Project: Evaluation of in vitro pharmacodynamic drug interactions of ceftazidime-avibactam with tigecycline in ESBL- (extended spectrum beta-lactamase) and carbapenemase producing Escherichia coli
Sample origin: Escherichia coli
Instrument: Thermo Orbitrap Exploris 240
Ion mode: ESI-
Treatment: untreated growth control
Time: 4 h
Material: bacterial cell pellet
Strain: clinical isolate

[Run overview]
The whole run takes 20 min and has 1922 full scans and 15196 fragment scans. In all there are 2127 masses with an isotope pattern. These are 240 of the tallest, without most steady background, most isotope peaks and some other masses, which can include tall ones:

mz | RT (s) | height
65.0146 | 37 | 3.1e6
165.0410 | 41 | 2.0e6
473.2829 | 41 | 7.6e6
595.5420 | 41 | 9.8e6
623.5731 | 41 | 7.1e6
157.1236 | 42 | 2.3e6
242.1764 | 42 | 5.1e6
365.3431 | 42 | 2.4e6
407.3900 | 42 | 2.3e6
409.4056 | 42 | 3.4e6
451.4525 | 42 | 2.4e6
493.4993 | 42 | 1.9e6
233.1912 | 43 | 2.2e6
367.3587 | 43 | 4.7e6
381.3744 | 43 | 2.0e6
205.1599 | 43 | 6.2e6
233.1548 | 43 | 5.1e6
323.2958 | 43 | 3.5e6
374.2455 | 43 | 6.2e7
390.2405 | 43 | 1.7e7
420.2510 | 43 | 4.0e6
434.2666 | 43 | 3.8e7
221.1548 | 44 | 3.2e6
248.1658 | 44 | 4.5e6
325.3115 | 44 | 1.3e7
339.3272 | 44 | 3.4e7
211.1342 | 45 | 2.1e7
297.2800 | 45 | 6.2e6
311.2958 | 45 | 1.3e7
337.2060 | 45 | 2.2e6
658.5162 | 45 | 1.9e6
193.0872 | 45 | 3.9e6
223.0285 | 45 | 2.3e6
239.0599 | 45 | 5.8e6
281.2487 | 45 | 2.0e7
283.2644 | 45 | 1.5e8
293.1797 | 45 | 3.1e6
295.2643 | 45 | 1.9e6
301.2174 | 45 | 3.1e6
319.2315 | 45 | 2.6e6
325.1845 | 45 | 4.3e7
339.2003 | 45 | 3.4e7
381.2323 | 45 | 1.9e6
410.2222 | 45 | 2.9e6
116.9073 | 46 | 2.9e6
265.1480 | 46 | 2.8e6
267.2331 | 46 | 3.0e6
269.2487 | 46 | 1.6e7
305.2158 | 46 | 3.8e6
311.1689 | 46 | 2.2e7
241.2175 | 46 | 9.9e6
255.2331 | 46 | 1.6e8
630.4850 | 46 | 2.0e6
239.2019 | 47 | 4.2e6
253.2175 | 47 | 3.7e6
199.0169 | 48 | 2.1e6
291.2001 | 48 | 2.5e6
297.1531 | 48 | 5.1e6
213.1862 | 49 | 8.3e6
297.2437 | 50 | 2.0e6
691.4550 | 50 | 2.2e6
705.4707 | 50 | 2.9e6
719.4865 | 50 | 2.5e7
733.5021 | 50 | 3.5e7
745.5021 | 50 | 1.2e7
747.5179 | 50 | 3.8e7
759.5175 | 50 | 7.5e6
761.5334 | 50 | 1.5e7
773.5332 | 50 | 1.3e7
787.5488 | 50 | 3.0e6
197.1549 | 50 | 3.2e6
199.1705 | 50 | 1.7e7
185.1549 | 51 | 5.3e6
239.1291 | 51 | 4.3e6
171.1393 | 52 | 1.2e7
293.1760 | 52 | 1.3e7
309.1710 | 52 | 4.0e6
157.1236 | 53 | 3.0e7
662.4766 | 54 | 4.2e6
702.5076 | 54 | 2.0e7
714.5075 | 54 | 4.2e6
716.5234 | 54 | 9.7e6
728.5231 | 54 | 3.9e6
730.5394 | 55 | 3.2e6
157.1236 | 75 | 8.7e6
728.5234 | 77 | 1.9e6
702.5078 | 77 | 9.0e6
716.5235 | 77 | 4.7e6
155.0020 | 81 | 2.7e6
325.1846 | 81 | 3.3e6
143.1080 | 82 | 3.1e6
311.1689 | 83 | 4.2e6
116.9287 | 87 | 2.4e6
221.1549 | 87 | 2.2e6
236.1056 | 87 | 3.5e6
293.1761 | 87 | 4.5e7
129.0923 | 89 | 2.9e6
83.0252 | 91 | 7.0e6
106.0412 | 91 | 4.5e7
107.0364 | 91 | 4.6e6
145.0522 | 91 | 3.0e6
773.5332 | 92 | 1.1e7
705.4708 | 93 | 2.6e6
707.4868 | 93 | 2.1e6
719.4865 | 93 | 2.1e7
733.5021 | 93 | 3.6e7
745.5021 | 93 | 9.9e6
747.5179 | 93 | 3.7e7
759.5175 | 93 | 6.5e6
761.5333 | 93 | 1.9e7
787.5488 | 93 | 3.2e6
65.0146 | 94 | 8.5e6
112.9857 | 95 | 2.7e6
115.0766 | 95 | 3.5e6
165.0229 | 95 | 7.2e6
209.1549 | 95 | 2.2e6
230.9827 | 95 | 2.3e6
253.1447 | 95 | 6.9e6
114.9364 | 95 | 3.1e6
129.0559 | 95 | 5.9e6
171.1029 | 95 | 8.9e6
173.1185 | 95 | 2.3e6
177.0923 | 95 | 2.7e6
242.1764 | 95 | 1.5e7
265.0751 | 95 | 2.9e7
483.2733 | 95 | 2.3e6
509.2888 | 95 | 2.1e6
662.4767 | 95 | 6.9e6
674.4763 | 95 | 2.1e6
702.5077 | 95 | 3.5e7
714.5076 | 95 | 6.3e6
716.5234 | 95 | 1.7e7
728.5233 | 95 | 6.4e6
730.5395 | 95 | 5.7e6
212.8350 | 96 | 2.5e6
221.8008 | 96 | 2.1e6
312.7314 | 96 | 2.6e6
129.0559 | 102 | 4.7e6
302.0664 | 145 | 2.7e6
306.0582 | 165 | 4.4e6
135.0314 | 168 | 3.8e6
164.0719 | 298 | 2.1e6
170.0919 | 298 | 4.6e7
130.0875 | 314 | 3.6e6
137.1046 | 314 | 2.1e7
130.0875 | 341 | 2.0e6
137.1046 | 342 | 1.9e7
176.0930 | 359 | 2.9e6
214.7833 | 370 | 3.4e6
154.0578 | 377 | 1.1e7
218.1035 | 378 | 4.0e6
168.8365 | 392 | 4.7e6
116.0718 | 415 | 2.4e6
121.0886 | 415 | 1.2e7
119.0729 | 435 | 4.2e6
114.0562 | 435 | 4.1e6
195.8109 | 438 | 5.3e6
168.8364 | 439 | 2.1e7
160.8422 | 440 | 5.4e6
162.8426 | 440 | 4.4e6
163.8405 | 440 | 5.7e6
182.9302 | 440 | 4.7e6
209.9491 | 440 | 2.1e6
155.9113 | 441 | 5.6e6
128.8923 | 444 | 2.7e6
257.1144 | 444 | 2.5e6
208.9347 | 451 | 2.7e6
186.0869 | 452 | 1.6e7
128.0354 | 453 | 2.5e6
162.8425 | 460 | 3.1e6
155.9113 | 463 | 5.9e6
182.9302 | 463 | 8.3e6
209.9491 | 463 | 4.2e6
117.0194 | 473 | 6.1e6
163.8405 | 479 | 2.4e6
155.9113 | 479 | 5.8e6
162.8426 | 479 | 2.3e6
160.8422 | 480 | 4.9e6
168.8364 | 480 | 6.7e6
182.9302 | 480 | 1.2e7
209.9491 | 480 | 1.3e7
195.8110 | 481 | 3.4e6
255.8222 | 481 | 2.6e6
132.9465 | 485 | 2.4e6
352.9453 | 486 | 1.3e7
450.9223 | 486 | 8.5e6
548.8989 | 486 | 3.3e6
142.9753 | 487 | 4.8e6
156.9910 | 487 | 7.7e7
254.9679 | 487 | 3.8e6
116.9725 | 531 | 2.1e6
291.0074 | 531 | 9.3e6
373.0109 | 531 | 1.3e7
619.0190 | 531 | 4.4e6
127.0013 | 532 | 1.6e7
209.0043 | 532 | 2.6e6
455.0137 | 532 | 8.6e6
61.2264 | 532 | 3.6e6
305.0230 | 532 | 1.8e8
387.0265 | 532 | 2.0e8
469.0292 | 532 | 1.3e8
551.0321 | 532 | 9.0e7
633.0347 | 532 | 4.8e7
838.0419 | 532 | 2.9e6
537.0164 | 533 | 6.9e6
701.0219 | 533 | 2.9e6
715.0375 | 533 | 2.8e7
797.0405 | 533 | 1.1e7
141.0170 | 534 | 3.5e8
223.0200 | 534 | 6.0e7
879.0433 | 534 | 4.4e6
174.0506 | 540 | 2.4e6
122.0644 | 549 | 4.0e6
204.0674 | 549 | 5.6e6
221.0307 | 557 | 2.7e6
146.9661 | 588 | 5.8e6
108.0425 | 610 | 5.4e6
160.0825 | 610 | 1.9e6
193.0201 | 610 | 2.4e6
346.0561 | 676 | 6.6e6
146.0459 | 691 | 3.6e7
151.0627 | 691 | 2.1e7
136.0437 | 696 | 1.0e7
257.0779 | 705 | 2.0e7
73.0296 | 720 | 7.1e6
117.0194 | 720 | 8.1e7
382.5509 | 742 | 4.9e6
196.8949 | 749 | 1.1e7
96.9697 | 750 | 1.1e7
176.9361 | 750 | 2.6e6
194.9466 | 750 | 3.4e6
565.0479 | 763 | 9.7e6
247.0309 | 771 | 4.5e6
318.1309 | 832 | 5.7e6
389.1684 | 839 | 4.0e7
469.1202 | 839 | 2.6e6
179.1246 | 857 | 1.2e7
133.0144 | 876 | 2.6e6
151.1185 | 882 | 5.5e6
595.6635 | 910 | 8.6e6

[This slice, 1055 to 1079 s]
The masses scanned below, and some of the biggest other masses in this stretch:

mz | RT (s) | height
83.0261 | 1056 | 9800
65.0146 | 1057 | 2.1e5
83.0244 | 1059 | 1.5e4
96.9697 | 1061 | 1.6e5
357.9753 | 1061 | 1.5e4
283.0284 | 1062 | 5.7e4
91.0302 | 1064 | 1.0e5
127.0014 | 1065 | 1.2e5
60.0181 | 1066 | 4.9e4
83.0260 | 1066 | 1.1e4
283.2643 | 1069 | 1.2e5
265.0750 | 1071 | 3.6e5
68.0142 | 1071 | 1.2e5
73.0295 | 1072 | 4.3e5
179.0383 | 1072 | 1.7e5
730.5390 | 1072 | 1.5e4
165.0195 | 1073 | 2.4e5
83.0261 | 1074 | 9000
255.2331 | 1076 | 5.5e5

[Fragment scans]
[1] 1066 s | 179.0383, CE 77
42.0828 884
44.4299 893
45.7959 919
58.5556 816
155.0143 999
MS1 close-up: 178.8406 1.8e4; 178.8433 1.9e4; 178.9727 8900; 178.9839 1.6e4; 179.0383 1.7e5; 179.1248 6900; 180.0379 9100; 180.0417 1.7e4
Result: Tentative composition C6H11O4S-. This scan alone may not settle the call. Much of the strong signal is not assigned to this ion.

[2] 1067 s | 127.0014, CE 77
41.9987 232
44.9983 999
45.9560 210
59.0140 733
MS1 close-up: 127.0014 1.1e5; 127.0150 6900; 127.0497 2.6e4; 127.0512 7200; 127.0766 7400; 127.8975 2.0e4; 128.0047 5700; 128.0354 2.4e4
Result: Likely salt cluster ion: C3H4O4Na-.

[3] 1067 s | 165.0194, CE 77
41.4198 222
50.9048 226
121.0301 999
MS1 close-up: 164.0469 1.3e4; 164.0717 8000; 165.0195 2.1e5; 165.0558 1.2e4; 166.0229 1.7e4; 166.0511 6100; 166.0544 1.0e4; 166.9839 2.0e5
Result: Ion C8H5O4-, likely [M-H]- of C8H6O4; structure open. This scan alone may not settle the call.
Annotated peaks: 121.0301: C7H5O2-

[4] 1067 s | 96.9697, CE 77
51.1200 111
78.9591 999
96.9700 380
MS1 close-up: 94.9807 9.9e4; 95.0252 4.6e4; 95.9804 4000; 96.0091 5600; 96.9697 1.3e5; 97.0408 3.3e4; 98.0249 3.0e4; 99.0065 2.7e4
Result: Tentative composition CH2ClO3-. This scan alone may not settle the call.
Annotated peaks: 78.9591: CClO2- | 96.9700: precursor
Candidates for CH3ClO3 [M-H]-, with the chance of each: 22% chloromethanetriol, OC(O)(O)Cl | 78% none of these

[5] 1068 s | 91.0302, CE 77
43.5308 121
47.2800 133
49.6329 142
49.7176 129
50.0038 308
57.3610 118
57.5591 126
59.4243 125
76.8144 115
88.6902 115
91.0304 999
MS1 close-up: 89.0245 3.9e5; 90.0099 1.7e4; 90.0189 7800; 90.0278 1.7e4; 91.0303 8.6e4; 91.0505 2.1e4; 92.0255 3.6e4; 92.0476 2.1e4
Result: The ion is C5H3N2-. This scan alone may not settle the call.

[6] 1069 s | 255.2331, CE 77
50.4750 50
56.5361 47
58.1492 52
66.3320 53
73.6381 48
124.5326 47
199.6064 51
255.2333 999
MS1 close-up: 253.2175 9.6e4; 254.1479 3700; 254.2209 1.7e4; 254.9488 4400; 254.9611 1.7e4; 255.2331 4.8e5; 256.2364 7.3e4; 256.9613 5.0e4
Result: The ion is C16H31O2-. This scan alone may not settle the call.

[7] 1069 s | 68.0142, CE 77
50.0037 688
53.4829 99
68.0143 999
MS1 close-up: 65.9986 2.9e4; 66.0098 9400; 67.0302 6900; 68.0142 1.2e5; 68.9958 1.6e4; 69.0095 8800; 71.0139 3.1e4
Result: Ion C3H2NO-, likely [M-H]- of C3H3NO; structure open. This scan alone may not settle the call.
Annotated peaks: 50.0037: C3N- | 68.0143: precursor

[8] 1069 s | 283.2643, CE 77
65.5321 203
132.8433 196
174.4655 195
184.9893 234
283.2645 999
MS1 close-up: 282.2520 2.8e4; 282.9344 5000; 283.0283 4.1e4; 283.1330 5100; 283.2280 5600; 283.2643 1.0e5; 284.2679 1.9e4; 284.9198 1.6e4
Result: The ion is C18H35O2-. This scan alone may not settle the call.

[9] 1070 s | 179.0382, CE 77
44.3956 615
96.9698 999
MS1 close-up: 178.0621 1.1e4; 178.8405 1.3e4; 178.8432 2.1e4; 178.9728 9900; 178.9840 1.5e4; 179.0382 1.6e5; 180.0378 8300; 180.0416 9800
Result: Tentative composition C6H11O4S-. This scan alone may not settle the call. Much of the strong signal is not assigned to this ion.

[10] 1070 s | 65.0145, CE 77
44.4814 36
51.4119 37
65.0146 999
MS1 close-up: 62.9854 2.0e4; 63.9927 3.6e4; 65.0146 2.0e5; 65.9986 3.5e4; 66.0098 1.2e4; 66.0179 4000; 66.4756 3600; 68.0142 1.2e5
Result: The ion is C3HN2-. This scan alone may not settle the call.

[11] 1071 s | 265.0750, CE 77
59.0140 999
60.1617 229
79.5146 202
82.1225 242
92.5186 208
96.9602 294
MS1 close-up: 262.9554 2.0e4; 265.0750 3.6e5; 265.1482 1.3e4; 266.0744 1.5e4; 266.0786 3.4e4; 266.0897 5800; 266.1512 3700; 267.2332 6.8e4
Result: The ion is C10H17O6S-. This scan alone may not settle the call.
Annotated peaks: 59.0140: C2H3O2- | 96.9602: HO4S-

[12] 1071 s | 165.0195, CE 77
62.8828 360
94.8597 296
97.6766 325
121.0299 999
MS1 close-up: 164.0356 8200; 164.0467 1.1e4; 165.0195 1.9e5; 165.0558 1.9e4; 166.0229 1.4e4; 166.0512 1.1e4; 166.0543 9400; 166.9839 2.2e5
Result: Ion C8H5O4-, likely [M-H]- of C8H6O4; structure open. This scan alone may not settle the call.
Annotated peaks: 121.0299: C7H5O2-

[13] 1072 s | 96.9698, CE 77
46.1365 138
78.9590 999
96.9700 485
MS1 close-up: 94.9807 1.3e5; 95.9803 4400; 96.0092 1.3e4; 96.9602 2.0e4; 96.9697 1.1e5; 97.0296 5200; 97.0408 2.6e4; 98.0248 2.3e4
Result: Tentative composition CH2ClO3-. This scan alone may not settle the call.
Annotated peaks: 78.9590: CClO2- | 96.9700: precursor
Candidates for CH3ClO3 [M-H]-, with the chance of each: 18% chloromethanetriol, OC(O)(O)Cl | 82% none of these

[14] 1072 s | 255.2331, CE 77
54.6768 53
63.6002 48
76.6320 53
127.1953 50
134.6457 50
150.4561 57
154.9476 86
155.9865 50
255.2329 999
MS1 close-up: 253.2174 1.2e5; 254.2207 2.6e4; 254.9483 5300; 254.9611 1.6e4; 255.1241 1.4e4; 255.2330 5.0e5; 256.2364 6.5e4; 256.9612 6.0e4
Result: The ion is C16H31O2-. This scan alone may not settle the call.

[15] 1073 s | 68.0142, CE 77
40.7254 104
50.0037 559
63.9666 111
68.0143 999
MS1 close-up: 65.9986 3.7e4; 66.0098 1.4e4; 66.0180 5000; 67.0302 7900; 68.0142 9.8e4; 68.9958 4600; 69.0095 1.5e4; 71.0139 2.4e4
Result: Ion C3H2NO-, likely [M-H]- of C3H3NO; structure open.
Annotated peaks: 50.0037: C3N- | 68.0143: precursor

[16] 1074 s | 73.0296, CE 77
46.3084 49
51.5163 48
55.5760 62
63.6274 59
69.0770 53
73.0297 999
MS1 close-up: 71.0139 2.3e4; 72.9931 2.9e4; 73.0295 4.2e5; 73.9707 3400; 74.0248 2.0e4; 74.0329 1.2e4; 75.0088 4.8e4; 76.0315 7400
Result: Tentative composition C3H5O2-. This scan alone may not settle the call.

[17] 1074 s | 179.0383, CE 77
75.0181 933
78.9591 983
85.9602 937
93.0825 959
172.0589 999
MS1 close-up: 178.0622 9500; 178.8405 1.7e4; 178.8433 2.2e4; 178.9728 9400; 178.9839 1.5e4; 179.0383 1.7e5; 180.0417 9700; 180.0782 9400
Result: Tentative composition C6H11O4S-. This ion alone may not settle the call. Much of the strong signal is not assigned to this ion.

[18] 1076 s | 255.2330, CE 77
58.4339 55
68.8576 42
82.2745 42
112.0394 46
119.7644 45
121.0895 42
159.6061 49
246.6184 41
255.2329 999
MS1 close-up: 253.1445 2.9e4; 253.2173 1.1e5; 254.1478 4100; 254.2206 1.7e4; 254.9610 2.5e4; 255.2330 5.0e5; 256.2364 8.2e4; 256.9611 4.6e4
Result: The ion is C16H31O2-. This scan alone may not settle the call.

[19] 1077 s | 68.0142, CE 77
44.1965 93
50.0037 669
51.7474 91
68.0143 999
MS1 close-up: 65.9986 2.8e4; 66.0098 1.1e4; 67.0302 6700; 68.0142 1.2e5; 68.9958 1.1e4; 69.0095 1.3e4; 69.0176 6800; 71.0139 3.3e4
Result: Ion C3H2NO-, likely [M-H]- of C3H3NO; structure open. This scan alone may not settle the call.
Annotated peaks: 50.0037: C3N- | 68.0143: precursor

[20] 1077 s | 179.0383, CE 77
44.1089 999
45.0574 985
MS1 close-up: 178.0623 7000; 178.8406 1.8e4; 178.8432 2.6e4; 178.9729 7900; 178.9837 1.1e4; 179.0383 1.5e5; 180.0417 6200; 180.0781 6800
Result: Tentative composition C6H11O4S-. This ion alone may not settle the call. Much of the strong signal is not assigned to this ion.

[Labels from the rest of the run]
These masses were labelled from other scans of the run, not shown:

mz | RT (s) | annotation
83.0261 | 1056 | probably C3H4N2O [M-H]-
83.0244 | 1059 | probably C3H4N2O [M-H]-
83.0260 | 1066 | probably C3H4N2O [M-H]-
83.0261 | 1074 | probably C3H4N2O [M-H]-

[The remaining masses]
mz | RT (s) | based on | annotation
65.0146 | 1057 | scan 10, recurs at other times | probably C3HN2- (perhaps background, or a peak's tail)
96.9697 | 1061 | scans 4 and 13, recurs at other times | tentatively CH2ClO3- (perhaps background, or a peak's tail)
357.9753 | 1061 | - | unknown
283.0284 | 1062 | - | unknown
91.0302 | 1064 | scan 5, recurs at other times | probably C5H3N2- (perhaps background, or a peak's tail)
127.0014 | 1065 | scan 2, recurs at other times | probably a salt cluster ion (perhaps background, or a peak's tail)
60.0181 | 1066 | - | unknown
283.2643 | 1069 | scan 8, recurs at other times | probably C18H35O2- (perhaps background, or a peak's tail)
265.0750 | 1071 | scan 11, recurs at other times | probably C10H17O6S- (perhaps background, or a peak's tail)
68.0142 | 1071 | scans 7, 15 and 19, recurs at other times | probably C3H3NO [M-H]- (perhaps background, or a peak's tail)
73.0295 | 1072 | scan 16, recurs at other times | tentatively C3H5O2- (perhaps background, or a peak's tail)
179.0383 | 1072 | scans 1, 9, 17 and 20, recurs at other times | tentatively C6H11O4S- (the spectrum may be mixed) (perhaps background, or a peak's tail)
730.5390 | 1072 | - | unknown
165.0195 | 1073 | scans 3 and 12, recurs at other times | probably C8H6O4 [M-H]- (perhaps background, or a peak's tail)
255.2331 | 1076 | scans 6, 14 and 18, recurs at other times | probably C16H31O2- (perhaps background, or a peak's tail)